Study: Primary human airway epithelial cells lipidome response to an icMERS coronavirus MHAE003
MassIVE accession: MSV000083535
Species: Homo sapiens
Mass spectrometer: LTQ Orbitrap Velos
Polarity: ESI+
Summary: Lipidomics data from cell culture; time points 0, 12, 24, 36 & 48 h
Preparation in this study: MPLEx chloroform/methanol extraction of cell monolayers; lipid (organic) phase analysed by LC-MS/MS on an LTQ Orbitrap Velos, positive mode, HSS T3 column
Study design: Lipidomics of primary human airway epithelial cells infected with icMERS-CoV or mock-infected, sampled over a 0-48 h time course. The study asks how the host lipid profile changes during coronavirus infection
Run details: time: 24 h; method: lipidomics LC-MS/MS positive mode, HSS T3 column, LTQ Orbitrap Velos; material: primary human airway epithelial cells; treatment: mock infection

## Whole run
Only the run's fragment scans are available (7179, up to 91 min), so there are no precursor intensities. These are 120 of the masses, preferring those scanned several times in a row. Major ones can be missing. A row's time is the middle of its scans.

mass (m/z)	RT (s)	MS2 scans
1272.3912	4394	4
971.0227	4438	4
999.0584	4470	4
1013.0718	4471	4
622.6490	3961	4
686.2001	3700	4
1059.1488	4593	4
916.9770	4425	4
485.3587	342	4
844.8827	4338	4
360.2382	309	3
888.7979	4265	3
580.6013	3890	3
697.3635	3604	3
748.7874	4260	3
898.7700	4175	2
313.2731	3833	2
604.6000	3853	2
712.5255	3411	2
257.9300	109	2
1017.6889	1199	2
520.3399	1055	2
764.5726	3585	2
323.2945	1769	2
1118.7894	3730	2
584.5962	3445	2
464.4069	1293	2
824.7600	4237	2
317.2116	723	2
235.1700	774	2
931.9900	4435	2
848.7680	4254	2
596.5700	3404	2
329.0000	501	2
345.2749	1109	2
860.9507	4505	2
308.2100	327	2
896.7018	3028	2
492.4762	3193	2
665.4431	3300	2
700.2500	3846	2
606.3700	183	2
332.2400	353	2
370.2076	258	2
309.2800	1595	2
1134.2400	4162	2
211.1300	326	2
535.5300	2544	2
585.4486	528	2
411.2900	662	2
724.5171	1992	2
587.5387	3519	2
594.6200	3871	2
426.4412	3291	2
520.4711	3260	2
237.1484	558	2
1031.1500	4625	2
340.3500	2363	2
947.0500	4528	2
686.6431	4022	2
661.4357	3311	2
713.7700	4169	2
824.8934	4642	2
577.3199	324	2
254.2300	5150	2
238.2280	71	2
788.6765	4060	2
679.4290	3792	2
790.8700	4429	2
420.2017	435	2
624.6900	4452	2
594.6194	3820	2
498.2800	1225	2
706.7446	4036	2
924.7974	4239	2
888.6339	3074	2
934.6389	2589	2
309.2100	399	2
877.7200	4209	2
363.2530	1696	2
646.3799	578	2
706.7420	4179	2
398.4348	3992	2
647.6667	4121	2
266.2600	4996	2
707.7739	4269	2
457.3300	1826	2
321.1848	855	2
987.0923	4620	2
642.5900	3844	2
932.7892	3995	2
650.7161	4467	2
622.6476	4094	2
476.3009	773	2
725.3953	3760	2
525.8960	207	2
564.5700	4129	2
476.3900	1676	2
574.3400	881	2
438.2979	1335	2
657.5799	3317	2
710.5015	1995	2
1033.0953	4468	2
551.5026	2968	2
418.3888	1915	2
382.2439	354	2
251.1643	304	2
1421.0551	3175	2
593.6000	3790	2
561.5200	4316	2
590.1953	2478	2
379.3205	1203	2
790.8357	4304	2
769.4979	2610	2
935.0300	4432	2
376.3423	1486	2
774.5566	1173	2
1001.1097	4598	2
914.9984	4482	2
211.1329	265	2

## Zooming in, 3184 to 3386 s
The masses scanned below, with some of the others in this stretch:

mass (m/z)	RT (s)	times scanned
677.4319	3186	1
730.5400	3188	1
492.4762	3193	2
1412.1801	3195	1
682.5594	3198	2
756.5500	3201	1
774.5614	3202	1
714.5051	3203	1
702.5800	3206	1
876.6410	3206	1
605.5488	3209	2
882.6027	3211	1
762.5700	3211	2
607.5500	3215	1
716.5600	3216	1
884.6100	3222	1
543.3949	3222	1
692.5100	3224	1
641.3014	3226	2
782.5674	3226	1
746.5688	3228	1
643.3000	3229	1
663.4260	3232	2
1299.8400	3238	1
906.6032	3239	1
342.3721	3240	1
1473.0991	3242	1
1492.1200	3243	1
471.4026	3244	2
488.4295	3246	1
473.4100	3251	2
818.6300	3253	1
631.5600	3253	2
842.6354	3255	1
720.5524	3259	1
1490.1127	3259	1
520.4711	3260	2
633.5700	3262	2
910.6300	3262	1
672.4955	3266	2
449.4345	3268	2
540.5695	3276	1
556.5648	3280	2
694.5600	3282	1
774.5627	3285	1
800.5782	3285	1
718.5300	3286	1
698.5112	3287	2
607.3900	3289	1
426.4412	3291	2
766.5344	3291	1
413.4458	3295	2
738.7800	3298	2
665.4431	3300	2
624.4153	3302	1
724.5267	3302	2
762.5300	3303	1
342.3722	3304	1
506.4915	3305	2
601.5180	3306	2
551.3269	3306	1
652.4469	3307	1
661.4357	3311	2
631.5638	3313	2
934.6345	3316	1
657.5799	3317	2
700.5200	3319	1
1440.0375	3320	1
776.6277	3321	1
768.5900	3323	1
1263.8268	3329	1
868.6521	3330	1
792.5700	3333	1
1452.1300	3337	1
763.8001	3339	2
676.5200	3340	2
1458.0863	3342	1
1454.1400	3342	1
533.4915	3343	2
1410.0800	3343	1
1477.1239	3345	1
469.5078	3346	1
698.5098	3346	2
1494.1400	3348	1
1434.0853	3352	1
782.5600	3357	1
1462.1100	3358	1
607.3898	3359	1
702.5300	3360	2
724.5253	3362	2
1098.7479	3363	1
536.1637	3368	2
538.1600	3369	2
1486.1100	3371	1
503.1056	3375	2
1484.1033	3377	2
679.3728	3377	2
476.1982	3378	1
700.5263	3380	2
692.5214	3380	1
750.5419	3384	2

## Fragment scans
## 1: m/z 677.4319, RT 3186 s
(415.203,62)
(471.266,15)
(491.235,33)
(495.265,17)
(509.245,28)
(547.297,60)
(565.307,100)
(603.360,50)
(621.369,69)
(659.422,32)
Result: Tentative composition C42H62O5P+.
Assigned peaks: 659.422: C42H60O4P+; 621.369: C38H54O5P+; 603.360: C38H52O4P+; 565.307: C34H46O5P+; 547.297: C34H44O4P+; 509.245: C30H38O5P+; 495.265: C30H40O4P+; 491.235: C30H36O4P+; 471.266: C28H40O4P+; 415.203: C24H32O4P+

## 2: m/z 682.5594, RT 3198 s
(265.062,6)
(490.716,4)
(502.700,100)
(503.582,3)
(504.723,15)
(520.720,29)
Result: Composition C40H76NO7+; not identified further. A better scan would help confirm this. Much of the strong signal is not assigned to this ion.

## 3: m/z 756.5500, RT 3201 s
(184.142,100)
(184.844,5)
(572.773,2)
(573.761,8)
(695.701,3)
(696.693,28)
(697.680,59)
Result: Tentative composition C42H79NO8P+. Much of the strong signal is not assigned to this ion.

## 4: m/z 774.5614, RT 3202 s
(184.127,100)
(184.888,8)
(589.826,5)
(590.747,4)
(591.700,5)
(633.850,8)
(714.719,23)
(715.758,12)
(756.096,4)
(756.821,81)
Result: Tentative composition C42H81NO9P+. A better scan would help confirm this. Much of the strong signal is not assigned to this ion.

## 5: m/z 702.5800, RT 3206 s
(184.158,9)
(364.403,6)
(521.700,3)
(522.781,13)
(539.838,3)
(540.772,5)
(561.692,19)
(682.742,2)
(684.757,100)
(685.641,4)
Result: Tentative composition C40H78NO8+. What was isolated is the M+2 isotope of that ion.

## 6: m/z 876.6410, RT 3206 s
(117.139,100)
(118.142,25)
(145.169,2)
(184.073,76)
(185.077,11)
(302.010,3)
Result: Precursor ion composition C51H91NO8P+; no structure assigned.
Assigned peaks: 184.073: C5H15NO4P+

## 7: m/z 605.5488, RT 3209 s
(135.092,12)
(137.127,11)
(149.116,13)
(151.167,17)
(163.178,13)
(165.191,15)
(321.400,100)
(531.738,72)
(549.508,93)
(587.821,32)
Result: Composition C39H73O4+; not identified further. A better scan would help confirm this.

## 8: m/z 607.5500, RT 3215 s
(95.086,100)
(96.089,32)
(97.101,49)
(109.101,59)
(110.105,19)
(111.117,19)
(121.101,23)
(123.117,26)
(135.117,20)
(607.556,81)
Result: By mass alone: 135.117 C10H15+, 123.117 C9H15+, 121.101 C9H13+, 111.117 C8H15+, 109.101 C8H13+, 97.101 C7H13+, 95.086 C7H11+. Formula: undetermined. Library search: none.

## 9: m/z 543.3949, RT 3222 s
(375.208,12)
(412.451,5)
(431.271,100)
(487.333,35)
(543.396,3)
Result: Mass differences fit C4H8 to 487.333. Tentative formulas, best first: C36H51N2O2+ 0.12. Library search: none.

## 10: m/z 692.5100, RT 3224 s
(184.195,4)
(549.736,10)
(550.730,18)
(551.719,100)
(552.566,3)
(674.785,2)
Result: Tentative composition C40H70NO8+. A better scan would help confirm this. Much of the strong signal is not assigned to this ion.

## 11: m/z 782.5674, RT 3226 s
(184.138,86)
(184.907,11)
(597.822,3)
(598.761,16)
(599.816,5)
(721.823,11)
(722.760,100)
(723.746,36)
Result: Tentative composition C44H81NO8P+. Much of the strong signal is not assigned to this ion.

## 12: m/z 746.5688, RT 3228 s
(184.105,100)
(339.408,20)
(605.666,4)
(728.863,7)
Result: Tentative composition C41H81NO8P+. A better scan would help confirm this. Much of the strong signal is not assigned to this ion.

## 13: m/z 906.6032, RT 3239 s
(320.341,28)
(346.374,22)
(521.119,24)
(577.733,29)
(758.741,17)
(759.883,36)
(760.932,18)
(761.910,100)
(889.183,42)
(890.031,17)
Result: Tentative composition C47H89NO13P+. This ion alone may not settle the call. Much of the strong signal is not assigned to this ion.

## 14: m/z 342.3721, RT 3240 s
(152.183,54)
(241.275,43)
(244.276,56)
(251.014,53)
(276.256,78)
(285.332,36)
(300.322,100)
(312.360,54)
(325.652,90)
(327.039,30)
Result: Tentative composition C22H48NO+. A better scan would help confirm this. Much of the strong signal is not assigned to this ion.

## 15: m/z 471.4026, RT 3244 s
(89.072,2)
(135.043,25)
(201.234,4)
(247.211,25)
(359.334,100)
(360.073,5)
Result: Tentative composition C28H55O5+. A better scan would help confirm this.

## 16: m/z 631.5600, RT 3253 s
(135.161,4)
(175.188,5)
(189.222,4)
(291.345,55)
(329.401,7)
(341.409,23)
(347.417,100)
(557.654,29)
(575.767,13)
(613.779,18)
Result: Composition C41H75O4+; not identified further. A better scan would help confirm this.

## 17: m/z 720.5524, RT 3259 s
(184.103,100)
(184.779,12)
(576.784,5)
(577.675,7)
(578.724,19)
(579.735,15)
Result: Tentative composition C39H79NO8P+. A better scan would help confirm this.

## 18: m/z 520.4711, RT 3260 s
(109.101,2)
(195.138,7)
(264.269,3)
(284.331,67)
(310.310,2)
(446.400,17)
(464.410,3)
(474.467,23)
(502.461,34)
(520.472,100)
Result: C33H62NO3+; most likely C33H61NO3 as [M+H]+. No structure assigned.
Assigned peaks: 520.472: C33H62NO3+ precursor; 502.461: C33H60NO2+; 474.467: C32H60NO+; 464.410: C29H54NO3+; 446.400: C29H52NO2+; 284.331: C19H42N+; 264.269: C18H34N+; 195.138: C12H19O2+

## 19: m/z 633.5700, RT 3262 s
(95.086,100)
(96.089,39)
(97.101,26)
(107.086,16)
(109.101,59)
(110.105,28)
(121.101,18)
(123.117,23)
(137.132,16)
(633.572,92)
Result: By mass alone: 137.132 C10H17+, 123.117 C9H15+, 121.101 C9H13+, 109.101 C8H13+, 107.086 C8H11+, 97.101 C7H13+, 95.086 C7H11+. Formula: undetermined. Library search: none.

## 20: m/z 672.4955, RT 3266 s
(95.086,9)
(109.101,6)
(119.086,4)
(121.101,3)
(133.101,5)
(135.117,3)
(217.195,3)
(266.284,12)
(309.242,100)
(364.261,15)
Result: Composition C37H71NO7P+; not identified further.
Assigned peaks: 309.242: C19H33O3+; 266.284: C18H36N+; 133.101: C10H13+; 119.086: C9H11+; 109.101: C8H13+; 95.086: C7H11+

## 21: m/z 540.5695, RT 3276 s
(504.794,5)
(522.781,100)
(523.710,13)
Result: Composition C35H74NO2+; not identified further. A better scan would help confirm this.

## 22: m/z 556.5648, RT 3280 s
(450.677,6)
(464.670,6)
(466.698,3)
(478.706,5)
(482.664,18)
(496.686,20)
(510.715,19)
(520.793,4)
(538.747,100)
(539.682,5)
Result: Tentative composition C35H74NO3+. A better scan would help confirm this. Much of the strong signal is not assigned to this ion.

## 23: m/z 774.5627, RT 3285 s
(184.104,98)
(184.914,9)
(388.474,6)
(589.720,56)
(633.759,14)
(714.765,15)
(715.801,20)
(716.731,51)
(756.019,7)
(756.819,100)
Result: Tentative composition C42H81NO9P+. Much of the strong signal is not assigned to this ion.

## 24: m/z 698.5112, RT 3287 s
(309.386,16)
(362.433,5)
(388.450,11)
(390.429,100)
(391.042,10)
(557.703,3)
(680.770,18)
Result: Tentative composition C39H73NO7P+.

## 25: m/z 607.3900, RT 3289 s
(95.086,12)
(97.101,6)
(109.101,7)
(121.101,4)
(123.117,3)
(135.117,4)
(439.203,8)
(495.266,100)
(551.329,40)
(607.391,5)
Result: C38H56O4P+; most likely C38H55O4P as [M+H]+. No structure assigned.
Assigned peaks: 607.391: C38H56O4P+ precursor; 551.329: C34H48O4P+; 495.266: C30H40O4P+; 439.203: C26H32O4P+; 109.101: C8H13+; 97.101: C7H13+; 95.086: C7H11+
Structure candidates for C38H55O4P [M+H]+, most likely first: CC(C)(C)c1ccc(OP(=O)(Oc2ccc(C(C)(C)C)cc2C(C)(C)C)Oc2ccc(C(C)(C)C)cc2C(C)(C)C)cc1 (in silico), p=0.15; (2-tert-butylphenyl) bis(2,4-ditert-butylphenyl) phosphate, CC(C)(C)c1ccc(OP(=O)(Oc2ccccc2C(C)(C)C)Oc2ccc(C(C)(C)C)cc2C(C)(C)C)c(C(C)(C)C)c1, p=0.06; other, p=0.79

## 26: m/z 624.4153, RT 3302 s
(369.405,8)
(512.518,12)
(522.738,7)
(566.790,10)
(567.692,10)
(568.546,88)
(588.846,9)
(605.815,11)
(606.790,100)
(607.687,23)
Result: Tentative composition C38H59NO4P+. This ion alone may not settle the call.

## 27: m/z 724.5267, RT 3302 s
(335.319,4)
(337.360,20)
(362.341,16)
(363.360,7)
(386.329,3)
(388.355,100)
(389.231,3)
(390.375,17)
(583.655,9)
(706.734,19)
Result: A weak lead: PE O-36:5, C41H74NO7P, [M+H]+. A better scan would help confirm this.
Assigned peaks: 390.375: C26H48NO+; 363.360: C25H47O+; 362.341: C24H44NO+

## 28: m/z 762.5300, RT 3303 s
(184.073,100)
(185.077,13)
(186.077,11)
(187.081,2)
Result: C40H77NO10P+; most likely C40H76NO10P as [M+H]+. No structure assigned.
Assigned peaks: 184.073: C5H15NO4P+

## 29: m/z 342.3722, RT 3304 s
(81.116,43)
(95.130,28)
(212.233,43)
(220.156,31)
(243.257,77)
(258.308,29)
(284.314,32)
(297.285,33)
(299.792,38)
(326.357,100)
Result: Tentative composition C22H48NO+. Much of the strong signal is not assigned to this ion.

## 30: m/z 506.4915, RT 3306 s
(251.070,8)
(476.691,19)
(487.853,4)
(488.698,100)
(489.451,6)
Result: Composition C33H64NO2+; not identified further. A better scan would help confirm this. Much of the strong signal is not assigned to this ion.

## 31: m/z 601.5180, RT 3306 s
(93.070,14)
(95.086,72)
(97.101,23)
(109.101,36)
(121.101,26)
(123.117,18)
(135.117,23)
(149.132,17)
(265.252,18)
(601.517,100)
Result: C39H69O4+; most likely C39H70O5 as [M+H-H2O]+. No structure assigned.
Assigned peaks: 601.517: C39H69O4+ precursor; 265.252: C18H33O+; 149.132: C11H17+; 135.117: C10H15+; 123.117: C9H15+; 121.101: C9H13+; 109.101: C8H13+; 97.101: C7H13+; 95.086: C7H11+; 93.070: C7H9+

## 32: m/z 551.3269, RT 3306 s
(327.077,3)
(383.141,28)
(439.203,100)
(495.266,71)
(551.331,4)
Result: [M+H]+ of C34H47O4P; a weak lead is bis(2,4-ditert-butylphenyl) phenyl phosphate, CC(C)(C)c1ccc(OP(=O)(Oc2ccccc2)Oc2ccc(C(C)(C)C)cc2C(C)(C)C)c(C(C)(C)C)c1 or something close to it.
Assigned peaks: 551.331: C34H48O4P+ precursor; 495.266: C30H40O4P+; 439.203: C26H32O4P+; 383.141: C22H24O4P+
Structure candidates for C34H47O4P [M+H]+, most likely first: bis(2,4-ditert-butylphenyl) phenyl phosphate, CC(C)(C)c1ccc(OP(=O)(Oc2ccccc2)Oc2ccc(C(C)(C)C)cc2C(C)(C)C)c(C(C)(C)C)c1, p=0.34; other, p=0.66

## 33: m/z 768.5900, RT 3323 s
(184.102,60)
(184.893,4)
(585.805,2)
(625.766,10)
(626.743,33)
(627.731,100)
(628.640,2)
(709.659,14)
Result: Tentative composition C44H83NO7P+. A better scan would help confirm this. Much of the strong signal is not assigned to this ion.

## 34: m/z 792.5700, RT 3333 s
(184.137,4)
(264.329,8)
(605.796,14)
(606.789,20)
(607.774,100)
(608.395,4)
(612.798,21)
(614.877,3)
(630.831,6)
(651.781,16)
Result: Tentative composition C42H83NO10P+. A better scan would help confirm this. Much of the strong signal is not assigned to this ion.

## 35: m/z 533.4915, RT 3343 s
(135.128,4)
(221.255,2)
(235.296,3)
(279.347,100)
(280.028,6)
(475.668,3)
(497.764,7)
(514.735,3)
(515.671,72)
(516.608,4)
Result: Composition C35H65O3+; not identified further. A better scan would help confirm this. Much of the strong signal is not assigned to this ion.

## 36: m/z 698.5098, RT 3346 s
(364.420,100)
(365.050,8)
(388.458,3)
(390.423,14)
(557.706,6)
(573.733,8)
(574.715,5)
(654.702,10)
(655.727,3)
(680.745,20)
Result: Composition C39H73NO7P+; not identified further. A better scan would help confirm this. Much of the strong signal is not assigned to this ion.

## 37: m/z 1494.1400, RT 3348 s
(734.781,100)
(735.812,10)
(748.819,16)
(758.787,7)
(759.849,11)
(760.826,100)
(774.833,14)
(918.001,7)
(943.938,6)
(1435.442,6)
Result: Tentative composition C80H164N2NaO16P2+. This ion alone may not settle the call. Much of the strong signal is not assigned to this ion.

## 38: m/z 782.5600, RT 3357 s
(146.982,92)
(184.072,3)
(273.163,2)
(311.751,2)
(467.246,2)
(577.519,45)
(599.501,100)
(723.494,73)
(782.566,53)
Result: Lipid PC 34:1 (C42H82NO8P, [M+Na]+); chains and positions are not fixed.
Assigned peaks: 782.566: C42H82NNaO8P+ precursor; 723.494: C39H73NaO8P+; 146.982: C2H5NaO4P+

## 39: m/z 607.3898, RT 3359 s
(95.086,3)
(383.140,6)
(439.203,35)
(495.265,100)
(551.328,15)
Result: C38H56O4P+; most likely C38H55O4P as [M+H]+. No structure assigned.
Assigned peaks: 551.328: C34H48O4P+; 495.265: C30H40O4P+; 439.203: C26H32O4P+; 383.140: C22H24O4P+
Structure candidates for C38H55O4P [M+H]+, most likely first: CC(C)(C)c1ccc(OP(=O)(Oc2ccc(C(C)(C)C)cc2C(C)(C)C)Oc2ccc(C(C)(C)C)cc2C(C)(C)C)cc1 (in silico), p=0.16; (2-tert-butylphenyl) bis(2,4-ditert-butylphenyl) phosphate, CC(C)(C)c1ccc(OP(=O)(Oc2ccccc2C(C)(C)C)Oc2ccc(C(C)(C)C)cc2C(C)(C)C)c(C(C)(C)C)c1, p=0.04; other, p=0.80

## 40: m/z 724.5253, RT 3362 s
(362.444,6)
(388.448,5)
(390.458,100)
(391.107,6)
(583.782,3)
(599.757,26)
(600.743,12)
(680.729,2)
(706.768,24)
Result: Composition C41H75NO7P+; not identified further. A better scan would help confirm this. Much of the strong signal is not assigned to this ion.

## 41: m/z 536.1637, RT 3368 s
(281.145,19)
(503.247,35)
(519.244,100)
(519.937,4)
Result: Reads as siloxane background ion. A better scan would help confirm this.

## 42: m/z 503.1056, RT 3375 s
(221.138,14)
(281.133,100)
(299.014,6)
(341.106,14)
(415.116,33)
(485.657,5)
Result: Reads as siloxane background ion. A better scan would help confirm this.

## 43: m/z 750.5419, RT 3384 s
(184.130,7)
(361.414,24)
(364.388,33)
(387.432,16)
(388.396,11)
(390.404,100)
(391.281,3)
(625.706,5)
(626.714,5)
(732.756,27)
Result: Composition C43H77NO7P+; not identified further. A better scan would help confirm this. Much of the strong signal is not assigned to this ion.

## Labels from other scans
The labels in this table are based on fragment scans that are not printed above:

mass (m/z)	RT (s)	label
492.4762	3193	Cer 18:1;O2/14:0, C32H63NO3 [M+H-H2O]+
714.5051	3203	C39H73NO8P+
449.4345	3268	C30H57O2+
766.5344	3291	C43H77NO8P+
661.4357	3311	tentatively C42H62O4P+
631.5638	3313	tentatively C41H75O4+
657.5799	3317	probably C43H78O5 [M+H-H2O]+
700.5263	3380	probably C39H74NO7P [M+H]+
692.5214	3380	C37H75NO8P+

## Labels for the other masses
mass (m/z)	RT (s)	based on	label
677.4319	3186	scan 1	tentatively C42H62O5P+
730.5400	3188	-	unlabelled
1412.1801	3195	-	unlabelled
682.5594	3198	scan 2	probably C40H76NO7+ (the spectrum may be mixed)
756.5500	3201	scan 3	tentatively C42H79NO8P+ (the spectrum may be mixed)
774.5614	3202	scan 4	tentatively C42H81NO9P+ (the spectrum may be mixed)
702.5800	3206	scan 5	perhaps an isotope peak of C40H78NO8+
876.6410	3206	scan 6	C51H91NO8P+
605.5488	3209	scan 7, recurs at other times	probably C39H73O4+ (perhaps background, or a peak's tail)
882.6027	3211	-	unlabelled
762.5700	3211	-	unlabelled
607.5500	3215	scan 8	unlabelled
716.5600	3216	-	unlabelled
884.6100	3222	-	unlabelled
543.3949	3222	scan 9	unlabelled
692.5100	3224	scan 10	tentatively C40H70NO8+ (the spectrum may be mixed)
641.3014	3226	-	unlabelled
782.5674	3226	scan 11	tentatively C44H81NO8P+ (the spectrum may be mixed)
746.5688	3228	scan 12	tentatively C41H81NO8P+ (the spectrum may be mixed)
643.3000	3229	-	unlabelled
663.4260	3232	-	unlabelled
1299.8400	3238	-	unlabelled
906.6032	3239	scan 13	tentatively C47H89NO13P+ (the spectrum may be mixed)
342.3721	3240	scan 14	tentatively C22H48NO+ (the spectrum may be mixed)
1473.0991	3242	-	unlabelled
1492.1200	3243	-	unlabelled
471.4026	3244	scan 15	tentatively C28H55O5+
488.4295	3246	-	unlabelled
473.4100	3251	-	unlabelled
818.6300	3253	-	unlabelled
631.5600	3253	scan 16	probably C41H75O4+
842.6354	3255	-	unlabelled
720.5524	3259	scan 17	tentatively C39H79NO8P+
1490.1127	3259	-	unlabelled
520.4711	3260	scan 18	probably C33H61NO3 [M+H]+
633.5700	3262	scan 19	unlabelled
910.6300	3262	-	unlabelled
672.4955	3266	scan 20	C37H71NO7P+
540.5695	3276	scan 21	probably C35H74NO2+
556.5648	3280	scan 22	tentatively C35H74NO3+ (the spectrum may be mixed)
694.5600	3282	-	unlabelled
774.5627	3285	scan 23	tentatively C42H81NO9P+ (the spectrum may be mixed)
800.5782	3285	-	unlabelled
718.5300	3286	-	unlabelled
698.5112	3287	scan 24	tentatively C39H73NO7P+
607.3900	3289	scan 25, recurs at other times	probably C38H55O4P [M+H]+ (perhaps background, or a peak's tail)
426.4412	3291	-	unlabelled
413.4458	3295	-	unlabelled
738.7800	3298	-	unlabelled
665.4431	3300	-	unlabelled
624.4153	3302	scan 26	tentatively C38H59NO4P+
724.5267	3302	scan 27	tentatively PE O-36:5, C41H74NO7P [M+H]+
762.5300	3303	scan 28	probably C40H76NO10P [M+H]+
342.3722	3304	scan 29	tentatively C22H48NO+ (the spectrum may be mixed)
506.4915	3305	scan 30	probably C33H64NO2+ (the spectrum may be mixed)
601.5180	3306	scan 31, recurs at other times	probably C39H70O5 [M+H-H2O]+ (perhaps background, or a peak's tail)
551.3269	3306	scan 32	tentatively bis(2,4-ditert-butylphenyl) phenyl phosphate or an isomer, C34H47O4P [M+H]+, usually a lab contaminant
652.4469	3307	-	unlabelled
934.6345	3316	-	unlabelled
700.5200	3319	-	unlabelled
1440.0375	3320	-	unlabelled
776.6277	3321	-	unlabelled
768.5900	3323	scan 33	tentatively C44H83NO7P+ (the spectrum may be mixed)
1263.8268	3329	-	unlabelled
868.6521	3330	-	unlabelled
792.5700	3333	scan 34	tentatively C42H83NO10P+ (the spectrum may be mixed)
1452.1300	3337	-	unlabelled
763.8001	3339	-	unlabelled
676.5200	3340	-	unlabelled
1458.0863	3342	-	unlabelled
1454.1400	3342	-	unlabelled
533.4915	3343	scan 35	probably C35H65O3+ (the spectrum may be mixed)
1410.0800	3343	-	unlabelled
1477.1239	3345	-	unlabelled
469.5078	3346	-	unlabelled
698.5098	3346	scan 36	probably C39H73NO7P+ (the spectrum may be mixed)
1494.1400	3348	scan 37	tentatively C80H164N2NaO16P2+ (the spectrum may be mixed)
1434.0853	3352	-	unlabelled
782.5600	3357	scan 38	PC 34:1, C42H82NO8P [M+Na]+
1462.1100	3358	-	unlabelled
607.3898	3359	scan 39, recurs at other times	probably C38H55O4P [M+H]+ (perhaps background, or a peak's tail)
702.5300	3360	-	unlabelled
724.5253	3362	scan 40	probably C41H75NO7P+ (the spectrum may be mixed)
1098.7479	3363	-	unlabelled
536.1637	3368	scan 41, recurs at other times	probably a siloxane background ion (perhaps background, or a peak's tail)
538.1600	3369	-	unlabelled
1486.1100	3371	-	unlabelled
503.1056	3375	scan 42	probably a siloxane background ion
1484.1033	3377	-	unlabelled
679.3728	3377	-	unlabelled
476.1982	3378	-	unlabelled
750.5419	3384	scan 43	probably C43H77NO7P+ (the spectrum may be mixed)